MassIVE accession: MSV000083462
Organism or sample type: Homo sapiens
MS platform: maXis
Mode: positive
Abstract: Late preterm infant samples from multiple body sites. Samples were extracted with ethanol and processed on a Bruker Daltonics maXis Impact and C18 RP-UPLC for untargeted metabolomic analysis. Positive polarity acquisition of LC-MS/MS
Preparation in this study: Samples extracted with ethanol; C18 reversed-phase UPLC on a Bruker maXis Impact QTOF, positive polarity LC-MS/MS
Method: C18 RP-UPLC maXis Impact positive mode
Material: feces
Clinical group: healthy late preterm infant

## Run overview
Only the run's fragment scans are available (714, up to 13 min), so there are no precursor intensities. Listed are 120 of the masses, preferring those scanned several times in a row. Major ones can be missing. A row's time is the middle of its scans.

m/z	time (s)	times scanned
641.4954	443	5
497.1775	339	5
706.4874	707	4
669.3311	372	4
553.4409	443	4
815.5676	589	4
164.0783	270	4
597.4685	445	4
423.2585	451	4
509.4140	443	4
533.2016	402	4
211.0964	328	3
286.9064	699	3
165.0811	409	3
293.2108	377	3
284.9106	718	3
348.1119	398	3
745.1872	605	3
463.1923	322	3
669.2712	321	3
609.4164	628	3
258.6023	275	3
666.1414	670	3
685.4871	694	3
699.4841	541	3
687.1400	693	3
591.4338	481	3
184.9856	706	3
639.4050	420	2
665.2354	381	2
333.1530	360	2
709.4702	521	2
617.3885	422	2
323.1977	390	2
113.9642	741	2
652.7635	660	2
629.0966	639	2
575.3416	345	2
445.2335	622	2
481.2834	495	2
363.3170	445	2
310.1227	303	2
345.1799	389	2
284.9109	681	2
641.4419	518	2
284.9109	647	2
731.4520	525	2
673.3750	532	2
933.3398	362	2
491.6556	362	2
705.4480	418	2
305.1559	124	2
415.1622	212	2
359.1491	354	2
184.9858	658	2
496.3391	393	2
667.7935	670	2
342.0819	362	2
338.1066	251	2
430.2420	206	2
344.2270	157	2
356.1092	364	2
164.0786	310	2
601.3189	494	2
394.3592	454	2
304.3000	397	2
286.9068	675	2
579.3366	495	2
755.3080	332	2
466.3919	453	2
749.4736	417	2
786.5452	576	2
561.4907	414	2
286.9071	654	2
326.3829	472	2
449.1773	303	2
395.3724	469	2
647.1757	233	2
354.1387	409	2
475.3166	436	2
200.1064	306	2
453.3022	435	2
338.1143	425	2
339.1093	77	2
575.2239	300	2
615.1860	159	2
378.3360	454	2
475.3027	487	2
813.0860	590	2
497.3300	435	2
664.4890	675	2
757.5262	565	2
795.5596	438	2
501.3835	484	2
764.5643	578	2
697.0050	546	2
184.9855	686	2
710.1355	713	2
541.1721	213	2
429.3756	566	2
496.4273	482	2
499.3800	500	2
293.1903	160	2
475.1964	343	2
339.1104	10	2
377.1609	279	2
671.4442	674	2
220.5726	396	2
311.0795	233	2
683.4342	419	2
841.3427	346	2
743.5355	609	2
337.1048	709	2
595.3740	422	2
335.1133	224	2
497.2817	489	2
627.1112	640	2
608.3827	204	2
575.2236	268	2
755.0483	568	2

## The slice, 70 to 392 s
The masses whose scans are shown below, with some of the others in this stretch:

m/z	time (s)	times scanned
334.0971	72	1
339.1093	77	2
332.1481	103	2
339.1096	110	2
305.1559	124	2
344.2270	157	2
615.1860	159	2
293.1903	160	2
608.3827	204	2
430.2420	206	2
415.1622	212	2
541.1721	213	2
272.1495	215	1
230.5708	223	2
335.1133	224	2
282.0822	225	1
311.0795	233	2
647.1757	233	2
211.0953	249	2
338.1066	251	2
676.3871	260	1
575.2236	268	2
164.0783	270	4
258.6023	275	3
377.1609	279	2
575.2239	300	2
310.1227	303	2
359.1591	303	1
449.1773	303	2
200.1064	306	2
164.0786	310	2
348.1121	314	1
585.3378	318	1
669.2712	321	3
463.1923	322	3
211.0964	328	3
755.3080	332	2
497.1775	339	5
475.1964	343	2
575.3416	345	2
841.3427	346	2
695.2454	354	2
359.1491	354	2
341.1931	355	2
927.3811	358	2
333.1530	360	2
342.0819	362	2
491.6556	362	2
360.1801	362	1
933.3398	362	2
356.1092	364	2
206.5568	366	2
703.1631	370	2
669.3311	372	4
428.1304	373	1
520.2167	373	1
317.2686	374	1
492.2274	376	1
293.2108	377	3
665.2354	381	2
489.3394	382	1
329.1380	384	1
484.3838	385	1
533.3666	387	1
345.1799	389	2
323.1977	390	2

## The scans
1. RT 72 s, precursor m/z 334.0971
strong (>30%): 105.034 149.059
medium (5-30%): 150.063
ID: No formula scored well. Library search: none.

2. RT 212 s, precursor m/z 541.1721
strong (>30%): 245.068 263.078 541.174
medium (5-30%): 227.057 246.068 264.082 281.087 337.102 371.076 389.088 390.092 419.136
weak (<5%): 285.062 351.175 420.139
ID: Candidate ion formulas, none certain: C23H29N2O13+ 0.12; C27H30N2O8P+ 0.11. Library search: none.

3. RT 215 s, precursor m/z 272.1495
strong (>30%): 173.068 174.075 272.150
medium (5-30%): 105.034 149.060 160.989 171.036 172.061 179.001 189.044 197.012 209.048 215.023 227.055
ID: [M+H]+ of C14H17N5O; best candidate, uncertain: 1,N6-4-Oxo-(2E)-nonenal-adenine, CCCCCC(=O)Cc1cnc2c3[nH]cnc3ncn12. This scan alone may not settle the call.
Ranked candidates for C14H17N5O [M+H]+: 1,N6-4-Oxo-(2E)-nonenal-adenine, CCCCCC(=O)Cc1cnc2c3[nH]cnc3ncn12: 70%; none of these: 30%

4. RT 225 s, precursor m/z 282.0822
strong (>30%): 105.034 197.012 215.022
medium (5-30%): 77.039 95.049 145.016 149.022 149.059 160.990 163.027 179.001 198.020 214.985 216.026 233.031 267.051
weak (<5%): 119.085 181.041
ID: Reads as metal adduct ion.

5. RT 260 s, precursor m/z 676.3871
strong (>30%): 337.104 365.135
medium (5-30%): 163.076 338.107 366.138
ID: Candidate ion formulas, none certain: C40H54NO8+ 0.10. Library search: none.

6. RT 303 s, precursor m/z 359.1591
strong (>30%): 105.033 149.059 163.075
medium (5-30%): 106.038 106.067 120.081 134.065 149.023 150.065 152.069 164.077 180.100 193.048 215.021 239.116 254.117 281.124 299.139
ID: Candidate ion formulas, none certain: C19H23N2O5+ 0.49. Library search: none.

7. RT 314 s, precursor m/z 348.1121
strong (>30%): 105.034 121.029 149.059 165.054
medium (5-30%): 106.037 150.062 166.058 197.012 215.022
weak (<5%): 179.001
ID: No formula scored well. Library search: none.

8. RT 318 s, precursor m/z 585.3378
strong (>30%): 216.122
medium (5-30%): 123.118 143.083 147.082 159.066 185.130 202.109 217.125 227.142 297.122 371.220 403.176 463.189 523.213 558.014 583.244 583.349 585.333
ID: Low-mass fragments fit 123.118 C9H15+. No formula scored well. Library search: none.

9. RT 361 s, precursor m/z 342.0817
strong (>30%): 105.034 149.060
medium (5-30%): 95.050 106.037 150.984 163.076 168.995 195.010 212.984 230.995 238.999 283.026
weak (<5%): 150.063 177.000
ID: Reads as calcium adduct ion (CaC17H19N2OCl+).

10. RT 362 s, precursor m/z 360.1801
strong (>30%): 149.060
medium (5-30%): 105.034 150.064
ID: Tentative composition C20H26NO5+.

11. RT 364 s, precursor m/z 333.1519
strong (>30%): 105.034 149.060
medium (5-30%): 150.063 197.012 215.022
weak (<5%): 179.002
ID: [M+NH4]+ of C18H18O5, probably Diethylene glycol dibenzoate, O=C(OCCOCCOC(=O)c1ccccc1)c1ccccc1. The selected precursor is its M+1 isotope peak.

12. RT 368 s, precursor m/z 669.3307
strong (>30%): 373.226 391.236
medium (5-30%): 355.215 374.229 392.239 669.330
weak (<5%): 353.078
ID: Candidate ion formulas, none certain: C37H49O11+ 0.11. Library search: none.

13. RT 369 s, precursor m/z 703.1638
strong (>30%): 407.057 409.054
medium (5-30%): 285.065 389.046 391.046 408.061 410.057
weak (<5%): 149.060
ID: Candidate ion formulas, none certain: C28H35N2O17S+ 0.10. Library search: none.

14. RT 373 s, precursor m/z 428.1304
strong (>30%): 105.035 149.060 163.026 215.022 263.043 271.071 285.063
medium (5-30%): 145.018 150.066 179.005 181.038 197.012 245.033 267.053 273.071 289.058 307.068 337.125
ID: Candidate ion formulas, none certain: C17H22N3O10+ 0.31. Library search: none.

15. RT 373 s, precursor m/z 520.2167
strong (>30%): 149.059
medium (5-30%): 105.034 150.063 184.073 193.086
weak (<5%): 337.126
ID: C26H34NO10+; most likely C26H30O10 as [M+NH4]+. No structure assigned. Likely class: Benzene and substituted derivatives. This scan alone may not settle the call.
Ranked candidates for C26H30O10 [M+NH4]+: O=C(CCC(=O)OCCOCCOC(=O)c1ccccc1)OCCOCCOC(=O)c1ccccc1 (in silico): 21%; none of these: 79%

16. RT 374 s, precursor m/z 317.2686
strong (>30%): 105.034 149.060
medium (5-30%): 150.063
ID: C18H37O4+; most likely C18H36O4 as [M+H]+. No structure assigned.

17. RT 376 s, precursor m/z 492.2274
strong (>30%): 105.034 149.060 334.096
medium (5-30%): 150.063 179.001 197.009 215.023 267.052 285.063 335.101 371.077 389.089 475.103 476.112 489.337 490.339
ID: Candidate ion formulas, none certain: C26H35KN3O4+ 0.69. Top candidate: [M+K]+ of C26H35N3O4. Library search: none.

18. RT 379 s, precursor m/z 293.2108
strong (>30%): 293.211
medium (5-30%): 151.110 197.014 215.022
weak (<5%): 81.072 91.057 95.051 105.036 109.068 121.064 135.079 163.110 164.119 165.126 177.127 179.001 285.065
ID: Ion formula C18H29O3+; adduct and structure open. This scan alone may not settle the call.

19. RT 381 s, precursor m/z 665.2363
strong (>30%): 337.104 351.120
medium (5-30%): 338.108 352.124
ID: Candidate ion formulas, none certain: C39H37O10+ 0.12. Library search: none.

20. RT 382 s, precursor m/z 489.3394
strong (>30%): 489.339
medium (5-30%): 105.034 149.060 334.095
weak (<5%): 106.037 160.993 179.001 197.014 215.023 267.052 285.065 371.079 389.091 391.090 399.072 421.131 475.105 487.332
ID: Tentative composition C24H50NaO8+. Another ion of the same compound would help confirm this.

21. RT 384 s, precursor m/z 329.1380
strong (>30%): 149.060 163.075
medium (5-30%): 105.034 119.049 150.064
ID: [M+H]+ of C19H20O5; best candidate, uncertain: 2-(2-benzoyloxyethoxy)ethyl 4-methylbenzoate, Cc1ccc(C(=O)OCCOCCOC(=O)c2ccccc2)cc1. Likely class: Benzene and substituted derivatives.
Ranked candidates for C19H20O5 [M+H]+: 2-(2-benzoyloxyethoxy)ethyl 4-methylbenzoate, Cc1ccc(C(=O)OCCOCCOC(=O)c2ccccc2)cc1: 61%; none of these: 39%

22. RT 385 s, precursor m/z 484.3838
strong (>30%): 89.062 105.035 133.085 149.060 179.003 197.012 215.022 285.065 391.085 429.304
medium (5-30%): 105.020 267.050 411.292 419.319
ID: Tentative composition C24H54NO8+. This scan alone may not settle the call.

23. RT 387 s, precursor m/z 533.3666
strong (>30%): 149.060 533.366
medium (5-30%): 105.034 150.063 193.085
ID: Tentative composition C26H54NaO9+. Another ion of the same compound would help confirm this.

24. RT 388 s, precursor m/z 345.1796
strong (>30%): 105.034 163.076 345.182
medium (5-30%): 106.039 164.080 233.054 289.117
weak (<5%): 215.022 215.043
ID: Neutral losses: C4H8 to 289.117. C15H31NaO5P+; most likely C15H31O5P as [M+Na]+. No structure assigned. Likely class: Organic phosphonic acids and derivatives. This scan alone may not settle the call.
Ranked candidates for C15H31O5P [M+Na]+: butyl 3-dibutoxyphosphorylpropanoate, CCCCOC(=O)CCP(=O)(OCCCC)OCCCC: 33%; butyl 2-dibutoxyphosphorylpropanoate, CCCCOC(=O)C(C)P(=O)(OCCCC)OCCCC: 5%; none of these: 62%

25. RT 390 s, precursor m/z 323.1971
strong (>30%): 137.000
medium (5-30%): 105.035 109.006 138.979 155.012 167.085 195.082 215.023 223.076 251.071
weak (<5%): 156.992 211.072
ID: Appears at about the same time as scan 24, and the two masses fit one molecule, C15H31O5P, as [M+Na]+ there and [M+H]+ here. [M+H]+ of C15H31O5P; best candidate, uncertain: butyl 3-dibutoxyphosphorylpropanoate, CCCCOC(=O)CCP(=O)(OCCCC)OCCCC. Likely class: Organic phosphonic acids and derivatives.
Ranked candidates for C15H31O5P [M+H]+: butyl 3-dibutoxyphosphorylpropanoate, CCCCOC(=O)CCP(=O)(OCCCC)OCCCC: 66%; none of these: 34%

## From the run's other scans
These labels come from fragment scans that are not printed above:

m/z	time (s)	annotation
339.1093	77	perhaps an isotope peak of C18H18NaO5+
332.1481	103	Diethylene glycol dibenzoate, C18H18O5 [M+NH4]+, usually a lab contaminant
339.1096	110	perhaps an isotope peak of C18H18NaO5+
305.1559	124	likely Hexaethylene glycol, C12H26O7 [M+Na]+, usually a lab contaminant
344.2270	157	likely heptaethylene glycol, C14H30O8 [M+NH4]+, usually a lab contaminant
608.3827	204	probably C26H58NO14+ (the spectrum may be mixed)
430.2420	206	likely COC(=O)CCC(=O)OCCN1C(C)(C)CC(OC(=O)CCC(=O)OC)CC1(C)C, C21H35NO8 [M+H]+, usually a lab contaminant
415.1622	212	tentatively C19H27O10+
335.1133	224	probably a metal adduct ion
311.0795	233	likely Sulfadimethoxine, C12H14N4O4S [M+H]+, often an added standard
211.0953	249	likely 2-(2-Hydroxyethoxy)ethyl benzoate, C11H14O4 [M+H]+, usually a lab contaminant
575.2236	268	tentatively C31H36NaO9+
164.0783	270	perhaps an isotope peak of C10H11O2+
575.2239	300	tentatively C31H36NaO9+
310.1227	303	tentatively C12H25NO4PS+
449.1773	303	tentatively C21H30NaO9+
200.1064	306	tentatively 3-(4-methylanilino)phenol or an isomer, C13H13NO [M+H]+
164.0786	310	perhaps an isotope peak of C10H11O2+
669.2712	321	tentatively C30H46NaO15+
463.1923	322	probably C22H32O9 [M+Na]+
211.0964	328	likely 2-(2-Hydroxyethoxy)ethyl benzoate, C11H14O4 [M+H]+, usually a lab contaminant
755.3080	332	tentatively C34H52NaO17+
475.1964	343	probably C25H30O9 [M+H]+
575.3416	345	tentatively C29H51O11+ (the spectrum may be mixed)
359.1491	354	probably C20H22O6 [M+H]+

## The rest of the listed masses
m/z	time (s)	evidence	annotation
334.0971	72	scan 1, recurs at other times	unknown (perhaps background, or a peak's tail)
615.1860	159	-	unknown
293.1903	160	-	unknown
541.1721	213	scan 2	unknown
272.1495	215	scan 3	tentatively 1,N6-4-Oxo-(2E)-nonenal-adenine, C14H17N5O [M+H]+
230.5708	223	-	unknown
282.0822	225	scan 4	probably a metal adduct ion
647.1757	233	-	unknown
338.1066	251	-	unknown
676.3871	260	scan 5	unknown
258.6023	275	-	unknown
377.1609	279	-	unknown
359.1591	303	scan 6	unknown
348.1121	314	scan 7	unknown
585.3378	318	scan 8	unknown
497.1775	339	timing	probably [M+Na]+ of the molecule that gives 475.1964 (C25H30O9)
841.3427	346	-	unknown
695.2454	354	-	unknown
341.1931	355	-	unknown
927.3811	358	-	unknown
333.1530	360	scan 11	perhaps an isotope peak of C18H22NO5+
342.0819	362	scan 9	probably a calcium adduct ion
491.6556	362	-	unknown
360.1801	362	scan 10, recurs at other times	tentatively C20H26NO5+ (perhaps background, or a peak's tail)
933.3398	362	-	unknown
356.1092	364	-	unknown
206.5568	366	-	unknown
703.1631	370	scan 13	unknown
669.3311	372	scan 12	unknown
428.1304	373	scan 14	unknown
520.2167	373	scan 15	probably C26H30O10 [M+NH4]+
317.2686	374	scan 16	probably C18H36O4 [M+H]+
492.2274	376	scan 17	unknown
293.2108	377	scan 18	probably C18H29O3+
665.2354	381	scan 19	unknown
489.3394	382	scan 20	tentatively C24H50NaO8+
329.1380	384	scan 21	tentatively 2-(2-benzoyloxyethoxy)ethyl 4-methylbenzoate, C19H20O5 [M+H]+, usually a lab contaminant
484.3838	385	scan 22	tentatively C24H54NO8+
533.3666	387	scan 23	tentatively C26H54NaO9+
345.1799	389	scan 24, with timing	probably [M+Na]+ of the molecule that gives 323.1977 (tentatively butyl 3-dibutoxyphosphorylpropanoate), usually a lab contaminant
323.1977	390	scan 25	tentatively butyl 3-dibutoxyphosphorylpropanoate, C15H31O5P [M+H]+, usually a lab contaminant

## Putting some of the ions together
- At 343 s, 2 masses probably come from one molecule, C25H30O9: 475.1964 [M+H]+ and 497.1775 [M+Na]+.
- At 390 s, 2 masses probably come from one molecule, tentatively butyl 3-dibutoxyphosphorylpropanoate (C15H31O5P), usually a lab contaminant: 323.1977 [M+H]+ and 345.1799 [M+Na]+.